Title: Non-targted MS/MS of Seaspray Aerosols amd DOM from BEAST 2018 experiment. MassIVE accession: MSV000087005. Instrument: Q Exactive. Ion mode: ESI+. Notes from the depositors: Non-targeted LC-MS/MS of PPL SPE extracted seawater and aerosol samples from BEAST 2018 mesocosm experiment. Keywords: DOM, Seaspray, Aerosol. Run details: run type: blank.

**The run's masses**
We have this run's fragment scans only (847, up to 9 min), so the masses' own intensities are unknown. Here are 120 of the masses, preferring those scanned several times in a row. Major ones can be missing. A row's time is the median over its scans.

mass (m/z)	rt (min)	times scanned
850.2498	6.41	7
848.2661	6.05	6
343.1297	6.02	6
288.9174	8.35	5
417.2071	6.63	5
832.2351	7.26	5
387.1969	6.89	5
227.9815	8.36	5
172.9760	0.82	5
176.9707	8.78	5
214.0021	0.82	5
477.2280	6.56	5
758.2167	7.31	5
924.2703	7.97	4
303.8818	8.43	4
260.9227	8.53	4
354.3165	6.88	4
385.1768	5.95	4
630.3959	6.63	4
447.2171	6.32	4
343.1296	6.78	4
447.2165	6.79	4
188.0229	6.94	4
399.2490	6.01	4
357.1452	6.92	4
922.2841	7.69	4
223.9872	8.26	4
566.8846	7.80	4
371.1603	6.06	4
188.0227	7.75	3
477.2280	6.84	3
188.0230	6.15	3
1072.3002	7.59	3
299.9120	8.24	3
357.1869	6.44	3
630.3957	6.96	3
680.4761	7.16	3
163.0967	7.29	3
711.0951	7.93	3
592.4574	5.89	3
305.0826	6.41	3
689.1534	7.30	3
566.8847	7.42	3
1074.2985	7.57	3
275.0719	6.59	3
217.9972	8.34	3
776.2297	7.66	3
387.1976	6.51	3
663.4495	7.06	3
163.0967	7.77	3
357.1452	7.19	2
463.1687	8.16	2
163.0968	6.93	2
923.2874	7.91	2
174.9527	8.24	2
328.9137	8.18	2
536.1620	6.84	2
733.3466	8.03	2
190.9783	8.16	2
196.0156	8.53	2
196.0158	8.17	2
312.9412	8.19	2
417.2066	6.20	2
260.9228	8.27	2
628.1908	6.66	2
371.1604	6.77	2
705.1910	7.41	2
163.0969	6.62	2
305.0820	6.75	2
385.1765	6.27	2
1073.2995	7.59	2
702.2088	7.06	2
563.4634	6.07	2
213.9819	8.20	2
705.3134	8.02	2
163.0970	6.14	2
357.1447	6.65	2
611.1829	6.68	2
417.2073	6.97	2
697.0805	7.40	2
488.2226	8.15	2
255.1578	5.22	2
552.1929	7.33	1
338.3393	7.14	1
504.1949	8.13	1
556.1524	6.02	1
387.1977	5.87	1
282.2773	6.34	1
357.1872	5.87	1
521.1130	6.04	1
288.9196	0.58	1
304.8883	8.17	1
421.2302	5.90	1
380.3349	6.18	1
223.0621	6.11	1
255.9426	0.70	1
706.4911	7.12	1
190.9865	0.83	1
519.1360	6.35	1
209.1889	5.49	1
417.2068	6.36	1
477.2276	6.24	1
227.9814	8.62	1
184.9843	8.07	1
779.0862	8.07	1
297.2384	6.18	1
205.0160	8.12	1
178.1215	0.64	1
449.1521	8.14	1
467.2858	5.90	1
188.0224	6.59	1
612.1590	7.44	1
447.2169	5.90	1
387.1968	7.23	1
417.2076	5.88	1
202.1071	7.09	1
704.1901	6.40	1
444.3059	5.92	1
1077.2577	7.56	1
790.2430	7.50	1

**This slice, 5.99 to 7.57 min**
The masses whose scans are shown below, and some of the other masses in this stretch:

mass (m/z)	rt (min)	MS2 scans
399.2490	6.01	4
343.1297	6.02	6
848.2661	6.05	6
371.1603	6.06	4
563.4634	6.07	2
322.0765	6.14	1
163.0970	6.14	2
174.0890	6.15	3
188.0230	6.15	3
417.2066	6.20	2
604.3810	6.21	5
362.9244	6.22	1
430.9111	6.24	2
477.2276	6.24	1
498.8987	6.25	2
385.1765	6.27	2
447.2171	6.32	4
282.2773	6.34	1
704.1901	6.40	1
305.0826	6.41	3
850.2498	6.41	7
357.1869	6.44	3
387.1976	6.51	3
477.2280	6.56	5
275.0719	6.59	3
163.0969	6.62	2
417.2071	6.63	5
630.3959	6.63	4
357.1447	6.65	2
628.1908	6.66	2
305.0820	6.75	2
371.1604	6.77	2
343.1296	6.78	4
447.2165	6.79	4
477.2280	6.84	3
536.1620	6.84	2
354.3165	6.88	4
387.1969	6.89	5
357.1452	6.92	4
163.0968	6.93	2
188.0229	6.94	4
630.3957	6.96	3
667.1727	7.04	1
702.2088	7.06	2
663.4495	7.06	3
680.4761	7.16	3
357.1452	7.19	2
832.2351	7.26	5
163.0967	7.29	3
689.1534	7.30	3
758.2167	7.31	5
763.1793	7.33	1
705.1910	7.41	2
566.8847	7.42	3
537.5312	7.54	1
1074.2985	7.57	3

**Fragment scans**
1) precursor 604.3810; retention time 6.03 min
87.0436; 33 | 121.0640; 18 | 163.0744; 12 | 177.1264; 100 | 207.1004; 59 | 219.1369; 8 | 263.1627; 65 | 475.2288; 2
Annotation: Likely Cc1cc(CCC(=O)OCCOCCOCCOC(=O)CCc2cc(C)c(O)c(C(C)(C)C)c2)cc(C(C)(C)C)c1O (C34H50O8, [M+NH4]+). (p = 0.85).
Structure candidates for C34H50O8 [M+NH4]+, most likely first:
Cc1cc(CCC(=O)OCCOCCOCCOC(=O)CCc2cc(C)c(O)c(C(C)(C)C)c2)cc(C(C)(C)C)c1O (0.85)
other (0.15)
Peaks:
m/z 87.0436 C4H7O2+
m/z 121.0640 C8H9O+
m/z 163.0744 C10H11O2+
m/z 177.1264 C12H17O+
m/z 207.1004 C12H15O3+
m/z 219.1369 C14H19O2+
m/z 263.1627 C16H23O3+

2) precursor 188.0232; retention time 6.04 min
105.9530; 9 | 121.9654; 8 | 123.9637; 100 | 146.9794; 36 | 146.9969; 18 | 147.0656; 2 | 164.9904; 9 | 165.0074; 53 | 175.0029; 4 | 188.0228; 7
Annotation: Probably not a sample metabolite as such: iron adduct ion, FeC5H12N2O2+. (p = 0.81)

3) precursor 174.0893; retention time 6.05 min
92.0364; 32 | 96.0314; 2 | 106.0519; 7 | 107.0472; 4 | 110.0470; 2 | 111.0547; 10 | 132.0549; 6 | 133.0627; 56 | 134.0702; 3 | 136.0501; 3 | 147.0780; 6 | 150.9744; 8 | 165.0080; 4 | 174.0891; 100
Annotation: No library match. No formula scored well. Losses from the precursor: HCN to 147.0780.

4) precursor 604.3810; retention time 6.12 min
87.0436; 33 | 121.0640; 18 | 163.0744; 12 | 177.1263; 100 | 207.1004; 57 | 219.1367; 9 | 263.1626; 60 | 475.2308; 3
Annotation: Likely Cc1cc(CCC(=O)OCCOCCOCCOC(=O)CCc2cc(C)c(O)c(C(C)(C)C)c2)cc(C(C)(C)C)c1O (C34H50O8, [M+NH4]+). (p = 0.85). Class: Benzene and substituted derivatives.
Structure candidates for C34H50O8 [M+NH4]+, most likely first:
Cc1cc(CCC(=O)OCCOCCOCCOC(=O)CCc2cc(C)c(O)c(C(C)(C)C)c2)cc(C(C)(C)C)c1O (0.85)
other (0.15)
Peaks:
m/z 87.0436 C4H7O2+
m/z 121.0640 C8H9O+
m/z 163.0744 C10H11O2+
m/z 177.1263 C12H17O+
m/z 207.1004 C12H15O3+
m/z 219.1367 C14H19O2+
m/z 263.1626 C16H23O3+

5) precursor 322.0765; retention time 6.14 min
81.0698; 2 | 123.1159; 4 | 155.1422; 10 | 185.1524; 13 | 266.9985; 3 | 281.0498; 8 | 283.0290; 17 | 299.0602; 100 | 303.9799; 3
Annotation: Likely siloxane background ion. (p = 0.95)

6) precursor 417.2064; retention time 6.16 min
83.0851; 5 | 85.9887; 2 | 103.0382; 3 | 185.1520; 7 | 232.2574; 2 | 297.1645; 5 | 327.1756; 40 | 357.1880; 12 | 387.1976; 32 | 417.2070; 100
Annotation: C18H34NaO9+; most likely C18H34O9 as [M+Na]+. No structure assigned. This ion alone may not settle the call. (p = 0.77).
Peaks:
m/z 83.0851 C6H11+
m/z 103.0382 C4H7O3+
m/z 185.1520 C11H21O2+
m/z 297.1645 C14H26NaO5+ (loss of C4H8O4)
m/z 327.1756 C15H28NaO6+ (loss of C3H6O3)
m/z 387.1976 C17H32NaO8+ (loss of CH2O)
m/z 417.2070 C18H34NaO9+ precursor

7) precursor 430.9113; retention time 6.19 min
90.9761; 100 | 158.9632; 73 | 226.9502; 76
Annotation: Likely salt cluster ion. (p = 0.84)

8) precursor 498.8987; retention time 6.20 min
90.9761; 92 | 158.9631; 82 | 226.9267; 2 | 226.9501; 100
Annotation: Likely salt cluster ion. (p = 0.96)

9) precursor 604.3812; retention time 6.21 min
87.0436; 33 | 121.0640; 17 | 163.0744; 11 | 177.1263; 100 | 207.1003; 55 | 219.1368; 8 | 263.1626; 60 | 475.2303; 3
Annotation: Likely Cc1cc(CCC(=O)OCCOCCOCCOC(=O)CCc2cc(C)c(O)c(C(C)(C)C)c2)cc(C(C)(C)C)c1O (C34H50O8, [M+NH4]+). (p = 0.85).
Structure candidates for C34H50O8 [M+NH4]+, most likely first:
Cc1cc(CCC(=O)OCCOCCOCCOC(=O)CCc2cc(C)c(O)c(C(C)(C)C)c2)cc(C(C)(C)C)c1O (0.85)
other (0.15)
Peaks:
m/z 87.0436 C4H7O2+
m/z 121.0640 C8H9O+
m/z 163.0744 C10H11O2+
m/z 177.1263 C12H17O+
m/z 207.1003 C12H15O3+
m/z 219.1368 C14H19O2+
m/z 263.1626 C16H23O3+

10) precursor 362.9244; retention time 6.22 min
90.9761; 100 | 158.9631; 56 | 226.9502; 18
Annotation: Likely salt cluster ion. (p = 0.80)

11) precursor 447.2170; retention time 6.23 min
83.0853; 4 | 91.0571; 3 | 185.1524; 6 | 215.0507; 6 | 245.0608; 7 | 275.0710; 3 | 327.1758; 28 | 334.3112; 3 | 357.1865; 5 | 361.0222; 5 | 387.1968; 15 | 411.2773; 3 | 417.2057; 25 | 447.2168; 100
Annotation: C19H36NaO10+; most likely C19H36O10 as [M+Na]+. No structure assigned. This ion alone may not settle the call. (p = 0.74).
Peaks:
m/z 83.0853 C6H11+
m/z 185.1524 C11H21O2+
m/z 215.0507 C7H12NaO6+
m/z 245.0608 C8H14NaO7+
m/z 275.0710 C9H16NaO8+ (loss of C10H20O2)
m/z 327.1758 C15H28NaO6+ (loss of C4H8O4)
m/z 357.1865 C16H30NaO7+ (loss of C3H6O3)
m/z 387.1968 C17H32NaO8+ (loss of C2H4O2)
m/z 417.2057 C18H34NaO9+ (loss of CH2O)
m/z 447.2168 C19H36NaO10+ precursor

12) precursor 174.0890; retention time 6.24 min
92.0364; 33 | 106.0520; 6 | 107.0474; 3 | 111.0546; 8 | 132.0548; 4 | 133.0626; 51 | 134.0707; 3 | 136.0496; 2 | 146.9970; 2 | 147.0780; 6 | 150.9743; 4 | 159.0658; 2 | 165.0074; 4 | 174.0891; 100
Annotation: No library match. No formula scored well. Losses from the precursor: HCN to 147.0780.

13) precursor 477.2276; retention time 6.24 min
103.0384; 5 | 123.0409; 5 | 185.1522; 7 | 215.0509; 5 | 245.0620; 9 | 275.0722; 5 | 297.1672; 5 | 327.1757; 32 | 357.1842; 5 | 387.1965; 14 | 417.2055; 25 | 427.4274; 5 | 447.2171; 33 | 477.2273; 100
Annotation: Ion formula probably C20H38NaO11+. (p = 0.66).
Peaks:
m/z 103.0384 C4H7O3+
m/z 123.0409 C5H8NaO2+
m/z 185.1522 C11H21O2+
m/z 215.0509 C7H12NaO6+
m/z 245.0620 C8H14NaO7+
m/z 275.0722 C9H16NaO8+
m/z 327.1757 C15H28NaO6+ (loss of C5H10O5)
m/z 357.1842 C16H30NaO7+ (loss of C4H8O4)
m/z 387.1965 C17H32NaO8+ (loss of C3H6O3)
m/z 417.2055 C18H34NaO9+ (loss of C2H4O2)
m/z 447.2171 C19H36NaO10+ (loss of CH2O)
m/z 477.2273 C20H38NaO11+ precursor

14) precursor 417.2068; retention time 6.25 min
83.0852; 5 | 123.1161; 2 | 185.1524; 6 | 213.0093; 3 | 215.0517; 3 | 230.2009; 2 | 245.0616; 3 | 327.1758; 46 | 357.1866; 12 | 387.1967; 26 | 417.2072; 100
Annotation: C18H34NaO9+; most likely C18H34O9 as [M+Na]+. No structure assigned. This ion alone may not settle the call. (p = 0.71).
Peaks:
m/z 83.0852 C6H11+
m/z 123.1161 C9H15+
m/z 185.1524 C11H21O2+
m/z 215.0517 C7H12NaO6+
m/z 245.0616 C8H14NaO7+ (loss of C10H20O2)
m/z 327.1758 C15H28NaO6+ (loss of C3H6O3)
m/z 357.1866 C16H30NaO7+ (loss of C2H4O2)
m/z 387.1967 C17H32NaO8+ (loss of CH2O)
m/z 417.2072 C18H34NaO9+ precursor

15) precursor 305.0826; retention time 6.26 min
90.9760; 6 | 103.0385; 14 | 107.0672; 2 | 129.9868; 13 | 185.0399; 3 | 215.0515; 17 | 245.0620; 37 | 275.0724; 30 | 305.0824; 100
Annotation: Ion formula probably C10H18NaO9+. (p = 0.62).
Peaks:
m/z 103.0385 C4H7O3+
m/z 185.0399 C6H10NaO5+ (loss of C4H8O4)
m/z 215.0515 C7H12NaO6+ (loss of C3H6O3)
m/z 245.0620 C8H14NaO7+ (loss of C2H4O2)
m/z 275.0724 C9H16NaO8+ (loss of CH2O)
m/z 305.0824 C10H18NaO9+ precursor

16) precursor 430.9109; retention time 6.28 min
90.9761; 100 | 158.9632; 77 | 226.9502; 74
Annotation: Likely salt cluster ion. (p = 0.84)

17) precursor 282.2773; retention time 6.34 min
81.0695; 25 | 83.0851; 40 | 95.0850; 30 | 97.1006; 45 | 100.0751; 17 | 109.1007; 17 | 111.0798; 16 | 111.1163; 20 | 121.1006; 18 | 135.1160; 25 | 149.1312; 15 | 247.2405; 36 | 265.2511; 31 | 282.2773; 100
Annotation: C18H35NO, seen as [M+H]+: FA 18:1 amide.
Peaks:
m/z 81.0695 C6H9+
m/z 83.0851 C6H11+ (loss of C12H25NO)
m/z 95.0850 C7H11+ (loss of C11H25NO)
m/z 97.1006 C7H13+ (loss of C11H23NO)
m/z 100.0751 C5H10NO+ (loss of C13H26)
m/z 109.1007 C8H13+ (loss of C10H23NO)
m/z 111.0798 C7H11O+ (loss of C11H25N)
m/z 111.1163 C8H15+ (loss of C10H21NO)
m/z 121.1006 C9H13+
m/z 135.1160 C10H15+
m/z 149.1312 C11H17+
m/z 247.2405 C18H31+ (loss of H2O + NH3)
m/z 265.2511 C18H33O+ (loss of NH3)
m/z 282.2773 C18H36NO+ precursor

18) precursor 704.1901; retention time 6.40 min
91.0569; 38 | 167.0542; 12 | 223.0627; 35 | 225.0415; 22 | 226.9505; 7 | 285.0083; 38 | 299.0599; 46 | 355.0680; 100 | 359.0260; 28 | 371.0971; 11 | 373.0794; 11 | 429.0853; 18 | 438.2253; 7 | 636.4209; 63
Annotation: Likely siloxane background ion. (p = 0.95)

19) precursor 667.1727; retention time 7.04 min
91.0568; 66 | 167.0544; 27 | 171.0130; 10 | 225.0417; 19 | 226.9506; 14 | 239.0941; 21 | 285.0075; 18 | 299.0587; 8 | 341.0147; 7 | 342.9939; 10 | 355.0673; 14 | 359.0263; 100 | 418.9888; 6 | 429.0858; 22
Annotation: Likely siloxane background ion. (p = 0.95)

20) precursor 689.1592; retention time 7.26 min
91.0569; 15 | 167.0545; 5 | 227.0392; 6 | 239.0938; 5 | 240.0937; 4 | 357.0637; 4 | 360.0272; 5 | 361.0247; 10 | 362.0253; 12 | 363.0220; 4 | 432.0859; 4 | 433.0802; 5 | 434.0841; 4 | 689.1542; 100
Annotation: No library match. No formula scored well.

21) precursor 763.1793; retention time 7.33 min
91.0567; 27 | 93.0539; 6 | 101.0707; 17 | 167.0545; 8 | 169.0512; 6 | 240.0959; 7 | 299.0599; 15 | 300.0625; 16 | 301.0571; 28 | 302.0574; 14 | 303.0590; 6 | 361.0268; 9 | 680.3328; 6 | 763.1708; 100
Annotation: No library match. No formula scored well.

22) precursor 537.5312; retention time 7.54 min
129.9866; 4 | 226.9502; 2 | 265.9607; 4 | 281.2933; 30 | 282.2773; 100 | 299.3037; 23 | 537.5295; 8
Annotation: C34H69N2O2+; most likely C34H68N2O2 as [M+H]+. No structure assigned. (p = 0.98). Class: Fatty Acyls.
Structure candidates for C34H68N2O2 [M+H]+, most likely first:
N-[2-(hexadecanoylamino)ethyl]hexadecanamide, CCCCCCCCCCCCCCCC(=O)NCCNC(=O)CCCCCCCCCCCCCCC (0.54)
2-hexyl-N-[2-(2-hexyldecanoylamino)ethyl]decanamide, CCCCCCCCC(CCCCCC)C(=O)NCCNC(=O)C(CCCCCC)CCCCCCCC (0.04)
other (0.42)
Peaks:
m/z 281.2933 C18H37N2+
m/z 282.2773 C18H36NO+
m/z 299.3037 C18H39N2O+
m/z 537.5295 C34H69N2O2+ precursor

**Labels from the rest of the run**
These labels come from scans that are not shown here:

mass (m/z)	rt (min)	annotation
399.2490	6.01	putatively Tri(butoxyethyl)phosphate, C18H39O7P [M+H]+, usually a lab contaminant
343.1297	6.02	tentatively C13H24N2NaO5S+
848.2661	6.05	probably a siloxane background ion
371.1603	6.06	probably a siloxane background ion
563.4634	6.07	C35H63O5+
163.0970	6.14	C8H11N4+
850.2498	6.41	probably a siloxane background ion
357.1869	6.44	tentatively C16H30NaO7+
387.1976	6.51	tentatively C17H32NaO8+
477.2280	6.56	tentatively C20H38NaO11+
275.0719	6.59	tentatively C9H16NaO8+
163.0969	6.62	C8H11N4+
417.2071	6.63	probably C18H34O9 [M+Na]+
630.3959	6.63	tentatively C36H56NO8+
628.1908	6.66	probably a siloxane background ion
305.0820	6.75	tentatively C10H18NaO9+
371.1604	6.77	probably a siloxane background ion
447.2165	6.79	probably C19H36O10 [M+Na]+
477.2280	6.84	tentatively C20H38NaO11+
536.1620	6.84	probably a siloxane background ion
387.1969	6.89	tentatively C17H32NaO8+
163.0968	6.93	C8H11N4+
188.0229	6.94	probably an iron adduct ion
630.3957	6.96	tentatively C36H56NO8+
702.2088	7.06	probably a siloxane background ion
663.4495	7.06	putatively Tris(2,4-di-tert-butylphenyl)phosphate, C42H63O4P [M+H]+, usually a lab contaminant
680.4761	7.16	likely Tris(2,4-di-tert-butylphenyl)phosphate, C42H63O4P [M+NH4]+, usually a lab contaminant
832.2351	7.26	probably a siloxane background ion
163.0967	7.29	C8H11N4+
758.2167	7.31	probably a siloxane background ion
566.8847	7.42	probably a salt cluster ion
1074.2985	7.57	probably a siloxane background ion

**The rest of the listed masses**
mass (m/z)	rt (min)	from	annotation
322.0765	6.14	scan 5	probably a siloxane background ion
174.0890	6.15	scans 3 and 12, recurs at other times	unknown (perhaps background, or a peak's tail)
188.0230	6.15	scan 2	probably an iron adduct ion
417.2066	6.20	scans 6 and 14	probably C18H34O9 [M+Na]+
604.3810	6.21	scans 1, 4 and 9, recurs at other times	likely Cc1cc(CCC(=O)OCCOCCOCCOC(=O)CCc2cc(C)c(O)c(C(C)(C)C)c2)cc(C(C)(C)C)c1O, C34H50O8 [M+NH4]+, usually a lab contaminant (perhaps background, or a peak's tail)
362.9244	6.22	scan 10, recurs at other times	probably a salt cluster ion (perhaps background, or a peak's tail)
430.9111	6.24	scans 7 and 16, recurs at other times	probably a salt cluster ion (perhaps background, or a peak's tail)
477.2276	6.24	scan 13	tentatively C20H38NaO11+
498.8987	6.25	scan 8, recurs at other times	probably a salt cluster ion (perhaps background, or a peak's tail)
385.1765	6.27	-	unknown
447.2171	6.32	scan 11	probably C19H36O10 [M+Na]+
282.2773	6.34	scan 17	putatively FA 18:1 amide, C18H35NO [M+H]+, usually a lab contaminant
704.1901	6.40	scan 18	probably a siloxane background ion
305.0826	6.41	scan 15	tentatively C10H18NaO9+
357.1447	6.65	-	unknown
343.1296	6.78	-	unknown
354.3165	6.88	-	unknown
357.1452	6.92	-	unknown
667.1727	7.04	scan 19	probably a siloxane background ion
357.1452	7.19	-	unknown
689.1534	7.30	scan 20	unknown
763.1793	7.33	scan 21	unknown
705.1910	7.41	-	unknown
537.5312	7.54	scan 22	probably C34H68N2O2 [M+H]+